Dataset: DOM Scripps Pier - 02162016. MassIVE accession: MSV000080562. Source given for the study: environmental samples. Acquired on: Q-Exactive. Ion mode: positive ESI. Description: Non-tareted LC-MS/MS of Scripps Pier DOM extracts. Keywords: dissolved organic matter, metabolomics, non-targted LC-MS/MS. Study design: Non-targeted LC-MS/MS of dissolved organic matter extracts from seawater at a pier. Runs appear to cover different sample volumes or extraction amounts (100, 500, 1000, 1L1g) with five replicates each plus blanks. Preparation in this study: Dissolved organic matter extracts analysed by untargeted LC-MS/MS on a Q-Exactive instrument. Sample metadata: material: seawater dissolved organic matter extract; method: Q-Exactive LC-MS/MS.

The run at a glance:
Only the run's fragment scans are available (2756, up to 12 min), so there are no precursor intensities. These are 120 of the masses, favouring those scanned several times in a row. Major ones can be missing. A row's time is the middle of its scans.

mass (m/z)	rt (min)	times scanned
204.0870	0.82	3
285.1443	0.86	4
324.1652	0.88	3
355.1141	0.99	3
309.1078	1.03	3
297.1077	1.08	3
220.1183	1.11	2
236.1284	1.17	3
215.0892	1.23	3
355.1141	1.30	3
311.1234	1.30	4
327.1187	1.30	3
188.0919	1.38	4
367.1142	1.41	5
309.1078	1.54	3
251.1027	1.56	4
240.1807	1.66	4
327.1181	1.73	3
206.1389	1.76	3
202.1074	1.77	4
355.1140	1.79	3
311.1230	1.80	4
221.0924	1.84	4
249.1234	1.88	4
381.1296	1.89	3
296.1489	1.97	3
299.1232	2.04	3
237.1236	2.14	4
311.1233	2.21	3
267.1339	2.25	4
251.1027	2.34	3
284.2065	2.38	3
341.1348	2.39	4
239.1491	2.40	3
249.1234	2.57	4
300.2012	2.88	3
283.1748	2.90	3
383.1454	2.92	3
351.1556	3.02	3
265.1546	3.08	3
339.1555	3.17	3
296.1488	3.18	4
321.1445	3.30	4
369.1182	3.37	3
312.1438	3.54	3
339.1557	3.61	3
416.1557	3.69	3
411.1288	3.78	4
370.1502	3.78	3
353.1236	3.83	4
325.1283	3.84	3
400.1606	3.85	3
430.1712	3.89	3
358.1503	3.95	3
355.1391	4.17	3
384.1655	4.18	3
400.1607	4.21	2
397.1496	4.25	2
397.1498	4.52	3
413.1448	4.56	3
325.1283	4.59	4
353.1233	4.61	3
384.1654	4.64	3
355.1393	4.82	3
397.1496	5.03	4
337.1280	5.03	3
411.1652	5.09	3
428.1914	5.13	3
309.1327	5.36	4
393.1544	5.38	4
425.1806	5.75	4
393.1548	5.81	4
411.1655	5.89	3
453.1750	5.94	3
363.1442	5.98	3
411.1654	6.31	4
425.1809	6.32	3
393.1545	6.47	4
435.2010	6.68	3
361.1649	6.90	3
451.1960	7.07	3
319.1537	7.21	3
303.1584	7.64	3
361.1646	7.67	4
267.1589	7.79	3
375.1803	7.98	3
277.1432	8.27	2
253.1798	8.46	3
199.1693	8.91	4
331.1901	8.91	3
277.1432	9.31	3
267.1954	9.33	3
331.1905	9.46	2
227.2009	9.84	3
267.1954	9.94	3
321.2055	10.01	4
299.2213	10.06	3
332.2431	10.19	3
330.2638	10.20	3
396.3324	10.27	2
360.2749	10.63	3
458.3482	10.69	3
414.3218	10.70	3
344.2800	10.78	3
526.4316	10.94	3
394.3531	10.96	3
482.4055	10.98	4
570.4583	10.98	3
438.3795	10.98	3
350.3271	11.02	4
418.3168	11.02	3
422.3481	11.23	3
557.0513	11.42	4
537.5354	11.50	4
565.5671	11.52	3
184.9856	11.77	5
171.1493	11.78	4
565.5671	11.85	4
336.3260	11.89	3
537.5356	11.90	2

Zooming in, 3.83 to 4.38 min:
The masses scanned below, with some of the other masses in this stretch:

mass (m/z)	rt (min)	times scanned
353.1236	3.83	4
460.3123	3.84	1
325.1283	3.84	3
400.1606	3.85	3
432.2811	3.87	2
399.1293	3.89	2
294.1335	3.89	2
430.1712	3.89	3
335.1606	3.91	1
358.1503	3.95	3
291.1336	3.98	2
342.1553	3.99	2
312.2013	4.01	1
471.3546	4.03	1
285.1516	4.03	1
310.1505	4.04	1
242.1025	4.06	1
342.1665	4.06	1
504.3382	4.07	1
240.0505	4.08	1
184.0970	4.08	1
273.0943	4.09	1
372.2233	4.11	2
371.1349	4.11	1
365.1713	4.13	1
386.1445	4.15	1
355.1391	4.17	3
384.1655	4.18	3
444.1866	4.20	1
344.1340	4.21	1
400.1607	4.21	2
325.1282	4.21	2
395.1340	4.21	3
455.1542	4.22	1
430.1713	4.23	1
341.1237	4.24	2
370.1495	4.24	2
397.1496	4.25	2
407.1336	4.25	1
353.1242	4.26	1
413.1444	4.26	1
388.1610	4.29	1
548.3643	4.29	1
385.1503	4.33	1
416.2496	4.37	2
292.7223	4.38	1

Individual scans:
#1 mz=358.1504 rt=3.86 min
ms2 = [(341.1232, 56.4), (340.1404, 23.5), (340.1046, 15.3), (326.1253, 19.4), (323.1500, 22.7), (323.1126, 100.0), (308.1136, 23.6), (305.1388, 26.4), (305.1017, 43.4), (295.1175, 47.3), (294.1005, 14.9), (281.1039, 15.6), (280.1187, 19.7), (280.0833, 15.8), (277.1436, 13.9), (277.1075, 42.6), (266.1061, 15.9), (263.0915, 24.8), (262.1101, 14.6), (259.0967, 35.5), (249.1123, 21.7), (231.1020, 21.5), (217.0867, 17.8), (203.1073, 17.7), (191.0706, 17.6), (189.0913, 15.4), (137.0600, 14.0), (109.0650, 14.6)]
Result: Composition C16H24NO8+; not identified further. Estimated probability 1.00.
Fragment ions: 109.0650 C7H9O+ | 137.0600 C8H9O2+ | 189.0913 C12H13O2+ | 191.0706 C11H11O3+ | 203.1073 C13H15O2+ | 217.0867 C13H13O3+ | 231.1020 C14H15O3+ | 249.1123 C14H17O4+ | 259.0967 C15H15O4+ | 263.0915 C14H15O5+ | 277.1075 C15H17O5+ | 280.0833 C13H14NO6+ | 280.1187 C14H18NO5+ loss of C2H6O3 | 295.1175 C15H19O6+ loss of CH5NO2 | 305.1017 C16H17O6+ loss of 2 H2O + NH3 | 308.1136 C15H18NO6+ | 323.1126 C16H19O7+ loss of H2O + NH3 | 326.1253 C15H20NO7+ loss of CH4O | 340.1404 C16H22NO7+ loss of H2O | 341.1232 C16H21O8+ loss of NH3

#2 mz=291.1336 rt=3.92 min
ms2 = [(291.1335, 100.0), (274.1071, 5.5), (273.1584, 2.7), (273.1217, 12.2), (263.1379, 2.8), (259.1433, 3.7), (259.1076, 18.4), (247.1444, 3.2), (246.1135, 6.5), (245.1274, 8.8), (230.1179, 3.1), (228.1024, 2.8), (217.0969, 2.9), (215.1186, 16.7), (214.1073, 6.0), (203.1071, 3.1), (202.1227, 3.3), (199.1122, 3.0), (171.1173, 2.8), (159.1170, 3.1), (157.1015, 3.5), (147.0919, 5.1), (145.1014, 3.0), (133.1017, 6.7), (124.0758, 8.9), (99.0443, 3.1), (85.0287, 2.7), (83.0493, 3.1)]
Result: Composition C15H19N2O4+; not identified further. Estimated probability 0.99.
Fragment ions: 83.0493 C5H7O+ | 85.0287 C4H5O2+ | 99.0443 C5H7O2+ | 124.0758 C7H10NO+ | 133.1017 C10H13+ | 145.1014 C11H13+ | 147.0919 C9H11N2+ | 157.1015 C12H13+ | 159.1170 C12H15+ | 171.1173 C13H15+ | 199.1122 C14H15O+ loss of CH4N2O3 | 202.1227 C13H16NO+ loss of C2H3NO3 | 203.1071 C13H15O2+ loss of C2H4N2O2 | 214.1073 C10H16NO4+ loss of C5H3N | 215.1186 C13H15N2O+ loss of C2H4O3 | 217.0969 C12H13N2O2+ loss of C3H6O2 | 228.1024 C14H14NO2+ loss of CH5NO2 | 230.1179 C14H16NO2+ loss of CH3NO2 | 246.1135 C14H16NO3+ loss of CH3NO | 247.1444 C14H19N2O2+ loss of CO2 | 259.1076 C14H15N2O3+ loss of CH4O | 274.1071 C15H16NO4+ loss of NH3 | 291.1335 precursor

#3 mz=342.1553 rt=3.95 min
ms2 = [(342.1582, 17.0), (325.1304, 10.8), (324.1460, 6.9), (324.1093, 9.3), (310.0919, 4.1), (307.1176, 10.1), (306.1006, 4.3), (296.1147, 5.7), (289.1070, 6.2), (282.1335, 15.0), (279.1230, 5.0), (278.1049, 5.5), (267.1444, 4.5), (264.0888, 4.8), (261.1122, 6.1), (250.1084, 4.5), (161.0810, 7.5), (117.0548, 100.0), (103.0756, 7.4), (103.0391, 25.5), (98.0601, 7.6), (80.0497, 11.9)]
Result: Composition C16H24NO7+; not identified further. Estimated probability 0.98.
Fragment ions: 80.0497 C5H6N+ | 98.0601 C5H8NO+ | 103.0391 C4H7O3+ | 103.0756 C5H11O2+ | 117.0548 C5H9O3+ | 161.0810 C7H13O4+ | 250.1084 C13H16NO4+ loss of C3H8O3 | 261.1122 C15H17O4+ | 279.1230 C15H19O5+ loss of CH5NO2 | 282.1335 C14H20NO5+ loss of C2H4O2 | 289.1070 C16H17O5+ loss of 2 H2O + NH3 | 307.1176 C16H19O6+ loss of H2O + NH3 | 324.1460 C16H22NO6+ loss of H2O | 342.1582 precursor

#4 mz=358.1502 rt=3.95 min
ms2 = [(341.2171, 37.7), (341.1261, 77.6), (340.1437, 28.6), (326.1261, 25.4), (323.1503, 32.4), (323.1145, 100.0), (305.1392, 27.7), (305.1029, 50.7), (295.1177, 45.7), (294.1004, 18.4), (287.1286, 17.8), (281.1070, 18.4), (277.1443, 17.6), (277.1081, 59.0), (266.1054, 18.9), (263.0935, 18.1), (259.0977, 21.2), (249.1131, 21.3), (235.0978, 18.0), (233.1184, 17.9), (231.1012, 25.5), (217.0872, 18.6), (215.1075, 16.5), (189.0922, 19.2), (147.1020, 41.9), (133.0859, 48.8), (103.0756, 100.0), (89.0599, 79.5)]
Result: C16H24NO8+; most likely C16H20O8 as [M+NH4]+. No structure assigned. Estimated probability 0.95.
Fragment ions: 89.0599 C4H9O2+ | 103.0756 C5H11O2+ | 133.0859 C6H13O3+ | 147.1020 C7H15O3+ | 189.0922 C12H13O2+ | 215.1075 C14H15O2+ | 217.0872 C13H13O3+ | 231.1012 C14H15O3+ | 233.1184 C14H17O3+ | 235.0978 C13H15O4+ | 249.1131 C14H17O4+ | 259.0977 C15H15O4+ | 277.1081 C15H17O5+ | 295.1177 C15H19O6+ loss of CH5NO2 | 305.1029 C16H17O6+ loss of 2 H2O + NH3

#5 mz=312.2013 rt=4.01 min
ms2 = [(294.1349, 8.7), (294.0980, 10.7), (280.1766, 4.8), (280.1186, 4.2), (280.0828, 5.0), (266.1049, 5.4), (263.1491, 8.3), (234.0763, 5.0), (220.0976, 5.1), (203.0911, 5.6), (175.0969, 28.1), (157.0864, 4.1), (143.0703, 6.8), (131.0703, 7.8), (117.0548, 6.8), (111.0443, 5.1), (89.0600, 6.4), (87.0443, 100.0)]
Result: C13H30NO7+; most likely C13H26O7 as [M+NH4]+. No structure assigned. Estimated probability 0.95.
Fragment ions: 87.0443 C4H7O2+ | 89.0600 C4H9O2+ | 111.0443 C6H7O2+ | 117.0548 C5H9O3+ | 131.0703 C6H11O3+ | 143.0703 C7H11O3+ | 157.0864 C8H13O3+ | 263.1491 C12H23O6+ | 280.1766 C12H26NO6+ loss of CH4O

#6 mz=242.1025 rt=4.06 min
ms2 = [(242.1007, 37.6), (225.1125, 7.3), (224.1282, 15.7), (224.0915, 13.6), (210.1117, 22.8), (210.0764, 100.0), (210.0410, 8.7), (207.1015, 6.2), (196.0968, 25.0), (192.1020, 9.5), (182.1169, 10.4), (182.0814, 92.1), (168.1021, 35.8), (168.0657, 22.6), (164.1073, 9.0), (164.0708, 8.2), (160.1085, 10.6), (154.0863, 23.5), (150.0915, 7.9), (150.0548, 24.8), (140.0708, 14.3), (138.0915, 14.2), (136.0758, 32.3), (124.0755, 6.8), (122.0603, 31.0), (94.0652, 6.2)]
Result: Composition C11H16NO5+; not identified further. Estimated probability 1.00.
Fragment ions: 94.0652 C6H8N+ | 122.0603 C7H8NO+ | 124.0755 C7H10NO+ | 136.0758 C8H10NO+ | 138.0915 C8H12NO+ | 140.0708 C7H10NO2+ | 150.0548 C8H8NO2+ loss of C3H8O3 | 150.0915 C9H12NO+ loss of C2H4O4 | 154.0863 C8H12NO2+ loss of C3H4O3 | 164.0708 C9H10NO2+ loss of C2H6O3 | 164.1073 C10H14NO+ loss of CH2O4 | 168.0657 C8H10NO3+ loss of C3H6O2 | 168.1021 C9H14NO2+ loss of C2H2O3 | 182.0814 C9H12NO3+ loss of C2H4O2 | 196.0968 C10H14NO3+ loss of CH2O2 | 210.0764 C10H12NO4+ loss of CH4O | 224.0915 C11H14NO4+ loss of H2O | 242.1007 precursor

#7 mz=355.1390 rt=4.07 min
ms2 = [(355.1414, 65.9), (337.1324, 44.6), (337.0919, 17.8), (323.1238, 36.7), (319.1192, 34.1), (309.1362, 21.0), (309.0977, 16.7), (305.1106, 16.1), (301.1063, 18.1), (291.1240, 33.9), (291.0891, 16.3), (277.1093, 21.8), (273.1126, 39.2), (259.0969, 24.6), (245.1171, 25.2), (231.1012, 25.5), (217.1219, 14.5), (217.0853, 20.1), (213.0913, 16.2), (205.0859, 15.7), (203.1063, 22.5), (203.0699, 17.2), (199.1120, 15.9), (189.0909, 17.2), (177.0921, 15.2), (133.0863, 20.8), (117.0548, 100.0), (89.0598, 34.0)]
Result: C17H23O8+; most likely C17H22O8 as [M+H]+. No structure assigned. Estimated probability 0.95.
Fragment ions: 89.0598 C4H9O2+ | 117.0548 C5H9O3+ | 133.0863 C6H13O3+ | 177.0921 C11H13O2+ | 189.0909 C12H13O2+ | 199.1120 C14H15O+ | 203.0699 C12H11O3+ | 203.1063 C13H15O2+ | 205.0859 C12H13O3+ | 213.0913 C14H13O2+ | 217.0853 C13H13O3+ | 217.1219 C14H17O2+ | 231.1012 C14H15O3+ | 245.1171 C15H17O3+ | 259.0969 C15H15O4+ | 273.1126 C16H17O4+ | 291.1240 C16H19O5+ loss of CH2O2 + H2O | 301.1063 C17H17O5+ loss of 3 H2O | 309.0977 C15H17O7+ loss of C2H6O | 319.1192 C17H19O6+ loss of 2 H2O | 355.1414 precursor

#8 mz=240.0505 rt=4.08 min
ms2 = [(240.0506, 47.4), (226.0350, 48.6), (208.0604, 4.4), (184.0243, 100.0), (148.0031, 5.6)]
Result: Tentative composition C10H10NO6+. Estimated probability 0.89.
Fragment ions: 184.0243 C7H6NO5+ loss of C3H4O | 226.0350 C9H8NO6+ loss of CH2 | 240.0506 precursor

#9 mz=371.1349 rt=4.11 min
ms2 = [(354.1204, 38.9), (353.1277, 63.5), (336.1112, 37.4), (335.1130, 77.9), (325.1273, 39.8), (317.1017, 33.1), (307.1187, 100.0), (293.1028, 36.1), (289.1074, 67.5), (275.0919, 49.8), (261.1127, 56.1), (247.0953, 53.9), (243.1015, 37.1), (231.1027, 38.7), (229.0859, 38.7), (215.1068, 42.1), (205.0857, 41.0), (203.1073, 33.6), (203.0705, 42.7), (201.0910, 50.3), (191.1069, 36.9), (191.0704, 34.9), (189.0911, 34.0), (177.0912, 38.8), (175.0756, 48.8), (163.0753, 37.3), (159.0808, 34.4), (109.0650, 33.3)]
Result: C17H23O9+; most likely C17H22O9 as [M+H]+. No structure assigned. Estimated probability 0.96.
Fragment ions: 109.0650 C7H9O+ | 159.0808 C11H11O+ | 163.0753 C10H11O2+ | 175.0756 C11H11O2+ | 177.0912 C11H13O2+ | 189.0911 C12H13O2+ | 191.0704 C11H11O3+ | 191.1069 C12H15O2+ | 201.0910 C13H13O2+ | 203.0705 C12H11O3+ | 203.1073 C13H15O2+ | 205.0857 C12H13O3+ | 215.1068 C14H15O2+ | 229.0859 C14H13O3+ | 231.1027 C14H15O3+ | 243.1015 C15H15O3+ | 261.1127 C15H17O4+ | 275.0919 C15H15O5+ | 289.1074 C16H17O5+ | 293.1028 C15H17O6+ loss of C2H6O3 | 307.1187 C16H19O6+ loss of CH2O2 + H2O | 317.1017 C17H17O6+ loss of 3 H2O | 325.1273 C16H21O7+ loss of CH2O2 | 335.1130 C17H19O7+ loss of 2 H2O

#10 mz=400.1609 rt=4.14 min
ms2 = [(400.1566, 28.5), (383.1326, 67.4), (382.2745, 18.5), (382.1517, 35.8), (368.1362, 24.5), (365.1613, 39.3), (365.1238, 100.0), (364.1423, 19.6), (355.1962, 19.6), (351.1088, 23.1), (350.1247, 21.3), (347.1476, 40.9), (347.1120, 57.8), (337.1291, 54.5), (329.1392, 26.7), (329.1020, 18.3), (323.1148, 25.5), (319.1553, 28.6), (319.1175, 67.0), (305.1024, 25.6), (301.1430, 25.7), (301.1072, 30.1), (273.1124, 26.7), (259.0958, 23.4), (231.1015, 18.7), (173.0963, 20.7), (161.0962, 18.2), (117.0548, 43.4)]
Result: Composition C18H26NO9+; not identified further. Estimated probability 1.00.
Fragment ions: 117.0548 C5H9O3+ | 161.0962 C11H13O+ | 173.0963 C12H13O+ | 231.1015 C14H15O3+ | 259.0958 C15H15O4+ | 273.1124 C16H17O4+ | 301.1072 C17H17O5+ | 305.1024 C16H17O6+ | 319.1175 C17H19O6+ | 329.1020 C18H17O6+ | 337.1291 C17H21O7+ loss of CH5NO2 | 347.1120 C18H19O7+ loss of 2 H2O + NH3 | 350.1247 C17H20NO7+ | 351.1088 C17H19O8+ | 365.1238 C18H21O8+ loss of H2O + NH3 | 368.1362 C17H22NO8+ loss of CH4O | 382.1517 C18H24NO8+ loss of H2O | 383.1326 C18H23O9+ loss of NH3 | 400.1566 precursor

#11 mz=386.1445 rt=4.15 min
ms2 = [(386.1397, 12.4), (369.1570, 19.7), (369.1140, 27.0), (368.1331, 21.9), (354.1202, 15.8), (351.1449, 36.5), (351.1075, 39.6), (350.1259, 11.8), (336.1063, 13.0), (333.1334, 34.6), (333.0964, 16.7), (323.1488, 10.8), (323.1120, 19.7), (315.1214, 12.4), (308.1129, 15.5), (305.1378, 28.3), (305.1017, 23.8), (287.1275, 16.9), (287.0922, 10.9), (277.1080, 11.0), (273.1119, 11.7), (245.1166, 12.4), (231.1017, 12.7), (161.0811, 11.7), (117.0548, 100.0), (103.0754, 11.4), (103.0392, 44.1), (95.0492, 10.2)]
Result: Composition C17H24NO9+; not identified further. Estimated probability 1.00.
Fragment ions: 95.0492 C6H7O+ | 103.0392 C4H7O3+ | 103.0754 C5H11O2+ | 117.0548 C5H9O3+ | 161.0811 C7H13O4+ | 231.1017 C14H15O3+ | 245.1166 C15H17O3+ | 273.1119 C16H17O4+ | 277.1080 C15H17O5+ | 287.0922 C16H15O5+ | 305.1017 C16H17O6+ | 308.1129 C15H18NO6+ loss of C2H6O3 | 323.1120 C16H19O7+ loss of CH5NO2 | 333.0964 C17H17O7+ loss of 2 H2O + NH3 | 351.1075 C17H19O8+ loss of H2O + NH3 | 354.1202 C16H20NO8+ loss of CH4O | 368.1331 C17H22NO8+ loss of H2O

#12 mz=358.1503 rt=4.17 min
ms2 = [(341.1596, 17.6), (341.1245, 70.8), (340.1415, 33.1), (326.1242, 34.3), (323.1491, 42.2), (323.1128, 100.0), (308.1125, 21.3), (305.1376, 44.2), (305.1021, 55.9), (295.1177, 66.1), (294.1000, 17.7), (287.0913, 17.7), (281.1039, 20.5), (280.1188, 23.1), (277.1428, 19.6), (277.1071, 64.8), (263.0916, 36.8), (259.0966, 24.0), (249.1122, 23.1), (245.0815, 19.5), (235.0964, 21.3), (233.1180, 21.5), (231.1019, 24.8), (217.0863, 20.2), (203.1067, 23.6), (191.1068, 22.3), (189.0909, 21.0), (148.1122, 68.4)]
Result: Composition C16H24NO8+; not identified further. Estimated probability 1.00.
Fragment ions: 189.0909 C12H13O2+ | 191.1068 C12H15O2+ | 203.1067 C13H15O2+ | 217.0863 C13H13O3+ | 231.1019 C14H15O3+ | 233.1180 C14H17O3+ | 235.0964 C13H15O4+ | 245.0815 C14H13O4+ | 249.1122 C14H17O4+ | 259.0966 C15H15O4+ | 263.0916 C14H15O5+ | 277.1071 C15H17O5+ | 280.1188 C14H18NO5+ loss of C2H6O3 | 287.0913 C16H15O5+ | 295.1177 C15H19O6+ loss of CH5NO2 | 305.1021 C16H17O6+ loss of 2 H2O + NH3 | 308.1125 C15H18NO6+ | 323.1128 C16H19O7+ loss of H2O + NH3 | 326.1242 C15H20NO7+ loss of CH4O | 341.1245 C16H21O8+ loss of NH3

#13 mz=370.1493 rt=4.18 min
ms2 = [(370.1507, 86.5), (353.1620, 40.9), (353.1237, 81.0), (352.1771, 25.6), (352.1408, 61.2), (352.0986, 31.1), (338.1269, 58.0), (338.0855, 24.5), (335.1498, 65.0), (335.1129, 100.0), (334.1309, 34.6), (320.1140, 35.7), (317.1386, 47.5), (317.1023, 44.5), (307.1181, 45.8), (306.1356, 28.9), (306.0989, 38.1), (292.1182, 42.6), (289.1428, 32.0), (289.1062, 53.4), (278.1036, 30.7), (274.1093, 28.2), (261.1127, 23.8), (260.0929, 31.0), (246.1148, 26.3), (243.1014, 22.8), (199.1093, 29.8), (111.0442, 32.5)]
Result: Composition C17H24NO8+; not identified further. Estimated probability 0.99.
Fragment ions: 111.0442 C6H7O2+ | 243.1014 C15H15O3+ | 260.0929 C14H14NO4+ | 261.1127 C15H17O4+ | 278.1036 C14H16NO5+ loss of C3H8O3 | 292.1182 C15H18NO5+ loss of C2H6O3 | 306.0989 C15H16NO6+ | 307.1181 C16H19O6+ loss of CH5NO2 | 317.1023 C17H17O6+ loss of 2 H2O + NH3 | 320.1140 C16H18NO6+ | 335.1129 C17H19O7+ loss of H2O + NH3 | 352.1408 C17H22NO7+ loss of H2O | 353.1237 C17H21O8+ loss of NH3 | 370.1507 precursor

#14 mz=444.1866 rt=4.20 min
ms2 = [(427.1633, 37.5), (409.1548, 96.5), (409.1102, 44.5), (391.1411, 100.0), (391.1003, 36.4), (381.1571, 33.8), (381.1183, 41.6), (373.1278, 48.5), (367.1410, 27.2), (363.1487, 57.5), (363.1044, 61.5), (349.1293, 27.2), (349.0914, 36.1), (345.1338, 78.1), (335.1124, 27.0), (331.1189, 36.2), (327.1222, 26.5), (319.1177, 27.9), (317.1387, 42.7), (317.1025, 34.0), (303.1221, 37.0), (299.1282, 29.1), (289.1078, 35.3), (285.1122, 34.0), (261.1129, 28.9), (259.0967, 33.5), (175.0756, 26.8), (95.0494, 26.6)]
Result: C20H30NO10+; most likely C20H26O10 as [M+NH4]+. No structure assigned. Estimated probability 0.94.
Fragment ions: 95.0494 C6H7O+ | 175.0756 C11H11O2+ | 261.1129 C15H17O4+ | 285.1122 C17H17O4+ | 299.1282 C18H19O4+ | 303.1221 C17H19O5+ | 317.1025 C17H17O6+ | 317.1387 C18H21O5+ | 319.1177 C17H19O6+ | 327.1222 C19H19O5+ | 331.1189 C18H19O6+ | 335.1124 C17H19O7+ | 345.1338 C19H21O6+ | 349.0914 C17H17O8+ | 349.1293 C18H21O7+ | 373.1278 C20H21O7+ | 381.1183 C18H21O9+ | 391.1411 C20H23O8+ loss of 2 H2O + NH3

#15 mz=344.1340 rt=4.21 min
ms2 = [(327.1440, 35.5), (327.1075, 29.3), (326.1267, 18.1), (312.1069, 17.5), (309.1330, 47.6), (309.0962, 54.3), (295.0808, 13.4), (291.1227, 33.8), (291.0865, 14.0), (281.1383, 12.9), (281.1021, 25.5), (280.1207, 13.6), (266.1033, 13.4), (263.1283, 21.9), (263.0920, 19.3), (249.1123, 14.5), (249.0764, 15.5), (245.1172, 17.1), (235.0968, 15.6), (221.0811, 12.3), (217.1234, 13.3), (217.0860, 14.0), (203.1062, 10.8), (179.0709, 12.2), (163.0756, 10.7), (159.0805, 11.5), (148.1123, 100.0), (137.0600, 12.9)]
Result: Tentative composition C15H22NO8+. This ion alone may not settle the call. Estimated probability 0.75.
Fragment ions: 137.0600 C8H9O2+ | 148.1123 C10H14N+ | 159.0805 C11H11O+ | 163.0756 C10H11O2+ | 179.0709 C10H11O3+ | 203.1062 C13H15O2+ | 217.0860 C13H13O3+ | 217.1234 C14H17O2+ | 221.0811 C12H13O4+ | 235.0968 C13H15O4+ | 249.0764 C13H13O5+ | 249.1123 C14H17O4+ loss of CH5NO4 | 263.0920 C14H15O5+ | 266.1033 C13H16NO5+ loss of C2H6O3 | 281.1021 C14H17O6+ loss of CH5NO2 | 291.0865 C15H15O6+ loss of 2 H2O + NH3 | 295.0808 C14H15O7+ | 309.0962 C15H17O7+ loss of H2O + NH3 | 327.1075 C15H19O8+ loss of NH3

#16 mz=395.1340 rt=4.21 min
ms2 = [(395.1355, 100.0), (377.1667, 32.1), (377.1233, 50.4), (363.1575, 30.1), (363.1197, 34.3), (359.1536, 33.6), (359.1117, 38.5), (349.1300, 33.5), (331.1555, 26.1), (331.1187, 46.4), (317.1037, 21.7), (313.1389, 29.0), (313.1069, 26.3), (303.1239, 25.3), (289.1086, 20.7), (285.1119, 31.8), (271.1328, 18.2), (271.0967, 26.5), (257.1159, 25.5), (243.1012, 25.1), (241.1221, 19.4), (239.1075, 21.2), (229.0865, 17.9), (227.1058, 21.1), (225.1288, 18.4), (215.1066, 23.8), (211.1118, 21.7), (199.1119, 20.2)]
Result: Composition C19H23O9+; not identified further. Estimated probability 0.98.
Fragment ions: 199.1119 C14H15O+ | 211.1118 C15H15O+ | 215.1066 C14H15O2+ | 229.0865 C14H13O3+ | 239.1075 C16H15O2+ | 241.1221 C16H17O2+ | 243.1012 C15H15O3+ | 271.0967 C16H15O4+ | 271.1328 C17H19O3+ | 285.1119 C17H17O4+ | 289.1086 C16H17O5+ | 303.1239 C17H19O5+ loss of C2H4O4 | 313.1069 C18H17O5+ | 317.1037 C17H17O6+ loss of C2H6O3 | 331.1187 C18H19O6+ loss of CH2O2 + H2O | 349.1300 C18H21O7+ loss of CH2O2 | 359.1117 C19H19O7+ loss of 2 H2O | 377.1233 C19H21O8+ loss of H2O | 395.1355 precursor

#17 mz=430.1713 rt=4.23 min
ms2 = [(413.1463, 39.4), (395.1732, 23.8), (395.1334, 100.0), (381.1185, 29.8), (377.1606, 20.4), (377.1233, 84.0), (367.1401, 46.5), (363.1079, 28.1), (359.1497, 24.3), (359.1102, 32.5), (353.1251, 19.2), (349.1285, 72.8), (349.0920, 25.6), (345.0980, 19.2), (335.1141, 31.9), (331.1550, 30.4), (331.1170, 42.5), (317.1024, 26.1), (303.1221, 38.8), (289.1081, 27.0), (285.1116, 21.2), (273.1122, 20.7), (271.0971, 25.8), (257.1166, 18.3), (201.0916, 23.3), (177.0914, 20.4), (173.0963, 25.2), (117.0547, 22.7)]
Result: C19H28NO10+; most likely C19H24O10 as [M+NH4]+. No structure assigned. Estimated probability 0.96.
Fragment ions: 117.0547 C5H9O3+ | 173.0963 C12H13O+ | 177.0914 C11H13O2+ | 201.0916 C13H13O2+ | 257.1166 C16H17O3+ | 271.0971 C16H15O4+ | 273.1122 C16H17O4+ | 285.1116 C17H17O4+ | 289.1081 C16H17O5+ | 303.1221 C17H19O5+ | 317.1024 C17H17O6+ | 331.1170 C18H19O6+ | 335.1141 C17H19O7+ | 345.0980 C18H17O7+ | 349.0920 C17H17O8+ | 349.1285 C18H21O7+ | 353.1251 C17H21O8+ loss of C2H7NO2 | 363.1079 C18H19O8+ | 367.1401 C18H23O8+ loss of CH5NO2 | 377.1233 C19H21O8+ loss of 2 H2O + NH3 | 381.1185 C18H21O9+ | 395.1334 C19H23O9+ loss of H2O + NH3 | 413.1463 C19H25O10+ loss of NH3

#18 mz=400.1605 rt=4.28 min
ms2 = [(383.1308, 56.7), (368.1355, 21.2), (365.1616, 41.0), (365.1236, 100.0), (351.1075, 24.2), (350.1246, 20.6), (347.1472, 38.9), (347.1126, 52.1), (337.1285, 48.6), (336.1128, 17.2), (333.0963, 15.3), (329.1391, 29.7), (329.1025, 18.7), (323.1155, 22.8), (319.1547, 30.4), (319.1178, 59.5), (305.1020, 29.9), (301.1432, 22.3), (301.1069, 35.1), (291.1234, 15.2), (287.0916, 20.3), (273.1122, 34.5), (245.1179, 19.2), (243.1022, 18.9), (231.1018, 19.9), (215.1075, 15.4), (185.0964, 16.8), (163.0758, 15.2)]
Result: Composition C18H26NO9+; not identified further. Estimated probability 1.00.
Fragment ions: 163.0758 C10H11O2+ | 185.0964 C13H13O+ | 215.1075 C14H15O2+ | 231.1018 C14H15O3+ | 243.1022 C15H15O3+ | 245.1179 C15H17O3+ | 273.1122 C16H17O4+ | 287.0916 C16H15O5+ | 291.1234 C16H19O5+ | 301.1069 C17H17O5+ | 305.1020 C16H17O6+ | 319.1178 C17H19O6+ | 329.1025 C18H17O6+ | 333.0963 C17H17O7+ | 337.1285 C17H21O7+ loss of CH5NO2 | 347.1126 C18H19O7+ loss of 2 H2O + NH3 | 350.1246 C17H20NO7+ | 351.1075 C17H19O8+ | 365.1236 C18H21O8+ loss of H2O + NH3 | 368.1355 C17H22NO8+ loss of CH4O

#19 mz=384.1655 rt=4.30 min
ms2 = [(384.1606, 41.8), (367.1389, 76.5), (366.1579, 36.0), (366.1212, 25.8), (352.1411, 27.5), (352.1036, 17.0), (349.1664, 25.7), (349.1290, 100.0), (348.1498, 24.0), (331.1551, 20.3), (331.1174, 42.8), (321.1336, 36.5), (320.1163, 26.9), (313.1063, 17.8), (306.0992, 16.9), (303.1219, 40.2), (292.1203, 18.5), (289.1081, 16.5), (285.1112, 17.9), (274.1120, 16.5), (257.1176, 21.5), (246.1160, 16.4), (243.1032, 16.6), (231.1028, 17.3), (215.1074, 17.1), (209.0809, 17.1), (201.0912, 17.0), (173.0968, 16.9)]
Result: Composition C18H26NO8+; not identified further. Estimated probability 1.00.
Fragment ions: 173.0968 C12H13O+ | 201.0912 C13H13O2+ | 209.0809 C11H13O4+ | 215.1074 C14H15O2+ | 231.1028 C14H15O3+ | 257.1176 C16H17O3+ | 289.1081 C16H17O5+ | 303.1219 C17H19O5+ | 313.1063 C18H17O5+ | 321.1336 C17H21O6+ loss of CH5NO2 | 331.1174 C18H19O6+ loss of 2 H2O + NH3 | 349.1290 C18H21O7+ loss of H2O + NH3 | 352.1411 C17H22NO7+ loss of CH4O | 367.1389 C18H23O8+ loss of NH3

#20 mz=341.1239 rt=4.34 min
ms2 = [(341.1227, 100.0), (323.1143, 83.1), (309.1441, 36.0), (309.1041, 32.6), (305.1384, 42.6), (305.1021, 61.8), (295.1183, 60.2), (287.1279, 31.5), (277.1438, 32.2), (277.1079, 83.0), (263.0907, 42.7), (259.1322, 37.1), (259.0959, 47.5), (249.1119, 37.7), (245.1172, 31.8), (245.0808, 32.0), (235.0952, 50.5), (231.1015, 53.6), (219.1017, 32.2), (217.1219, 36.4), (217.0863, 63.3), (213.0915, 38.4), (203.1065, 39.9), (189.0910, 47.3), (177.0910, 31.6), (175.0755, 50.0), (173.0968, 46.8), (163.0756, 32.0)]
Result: C16H21O8+; most likely C16H20O8 as [M+H]+. No structure assigned. Estimated probability 0.94.
Fragment ions: 163.0756 C10H11O2+ | 173.0968 C12H13O+ | 175.0755 C11H11O2+ | 177.0910 C11H13O2+ | 189.0910 C12H13O2+ | 203.1065 C13H15O2+ | 213.0915 C14H13O2+ | 217.0863 C13H13O3+ | 217.1219 C14H17O2+ | 219.1017 C13H15O3+ | 231.1015 C14H15O3+ | 245.0808 C14H13O4+ | 245.1172 C15H17O3+ loss of CH4O5 | 249.1119 C14H17O4+ loss of C2H4O4 | 259.0959 C15H15O4+ | 263.0907 C14H15O5+ loss of C2H6O3 | 277.1079 C15H17O5+ loss of CH2O2 + H2O | 295.1183 C15H19O6+ loss of CH2O2 | 305.1021 C16H17O6+ loss of 2 H2O | 323.1143 C16H19O7+ loss of H2O | 341.1227 precursor

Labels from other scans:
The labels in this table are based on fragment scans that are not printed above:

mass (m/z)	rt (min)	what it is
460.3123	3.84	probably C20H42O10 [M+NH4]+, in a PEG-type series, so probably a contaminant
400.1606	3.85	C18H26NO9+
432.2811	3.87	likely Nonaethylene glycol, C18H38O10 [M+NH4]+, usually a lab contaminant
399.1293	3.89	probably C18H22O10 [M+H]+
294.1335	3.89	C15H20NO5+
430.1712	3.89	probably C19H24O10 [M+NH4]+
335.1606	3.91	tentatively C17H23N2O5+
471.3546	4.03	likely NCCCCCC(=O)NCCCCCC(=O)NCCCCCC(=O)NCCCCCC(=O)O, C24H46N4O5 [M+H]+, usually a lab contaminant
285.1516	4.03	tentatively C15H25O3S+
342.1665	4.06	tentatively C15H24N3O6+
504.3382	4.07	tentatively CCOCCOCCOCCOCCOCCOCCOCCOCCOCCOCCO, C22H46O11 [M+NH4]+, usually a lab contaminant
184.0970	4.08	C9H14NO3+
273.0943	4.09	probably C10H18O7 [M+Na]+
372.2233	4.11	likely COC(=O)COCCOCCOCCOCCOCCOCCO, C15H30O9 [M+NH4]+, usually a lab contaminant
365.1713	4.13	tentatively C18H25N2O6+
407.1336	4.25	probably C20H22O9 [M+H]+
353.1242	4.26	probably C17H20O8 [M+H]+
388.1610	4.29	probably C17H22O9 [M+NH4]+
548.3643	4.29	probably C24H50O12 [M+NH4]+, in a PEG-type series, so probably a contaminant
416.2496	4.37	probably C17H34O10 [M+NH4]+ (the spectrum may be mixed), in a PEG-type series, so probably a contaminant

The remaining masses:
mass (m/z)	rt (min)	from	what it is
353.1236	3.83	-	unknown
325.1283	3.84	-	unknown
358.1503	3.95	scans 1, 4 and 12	probably C16H20O8 [M+NH4]+
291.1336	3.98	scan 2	C15H19N2O4+
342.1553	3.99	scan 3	C16H24NO7+
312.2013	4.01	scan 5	probably C13H26O7 [M+NH4]+
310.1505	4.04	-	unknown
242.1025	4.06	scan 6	C11H16NO5+
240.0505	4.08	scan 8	tentatively C10H10NO6+
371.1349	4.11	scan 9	probably C17H22O9 [M+H]+
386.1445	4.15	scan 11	C17H24NO9+
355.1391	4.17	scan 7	probably C17H22O8 [M+H]+
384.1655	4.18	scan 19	C18H26NO8+
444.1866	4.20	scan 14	probably C20H26O10 [M+NH4]+
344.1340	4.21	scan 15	tentatively C15H22NO8+
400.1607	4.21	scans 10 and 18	C18H26NO9+
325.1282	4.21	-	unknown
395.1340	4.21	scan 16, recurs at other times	C19H23O9+ (perhaps background, or a peak's tail)
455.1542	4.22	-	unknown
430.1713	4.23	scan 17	probably C19H24O10 [M+NH4]+
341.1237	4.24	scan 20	probably C16H20O8 [M+H]+
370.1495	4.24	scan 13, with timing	probably [M+NH4]+ of the molecule that gives 353.1242 (C17H20O8)
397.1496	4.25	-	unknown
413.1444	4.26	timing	probably [M+H]+ of the molecule that gives 430.1713 (C19H24O10)
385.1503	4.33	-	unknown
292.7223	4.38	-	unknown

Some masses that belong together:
- At 4.23 min, 2 masses probably come from one molecule, C19H24O10: 430.1713 [M+NH4]+ and 413.1444 [M+H]+.
- At 4.26 min, 2 masses probably come from one molecule, C17H20O8: 353.1242 [M+H]+ and 370.1495 [M+NH4]+.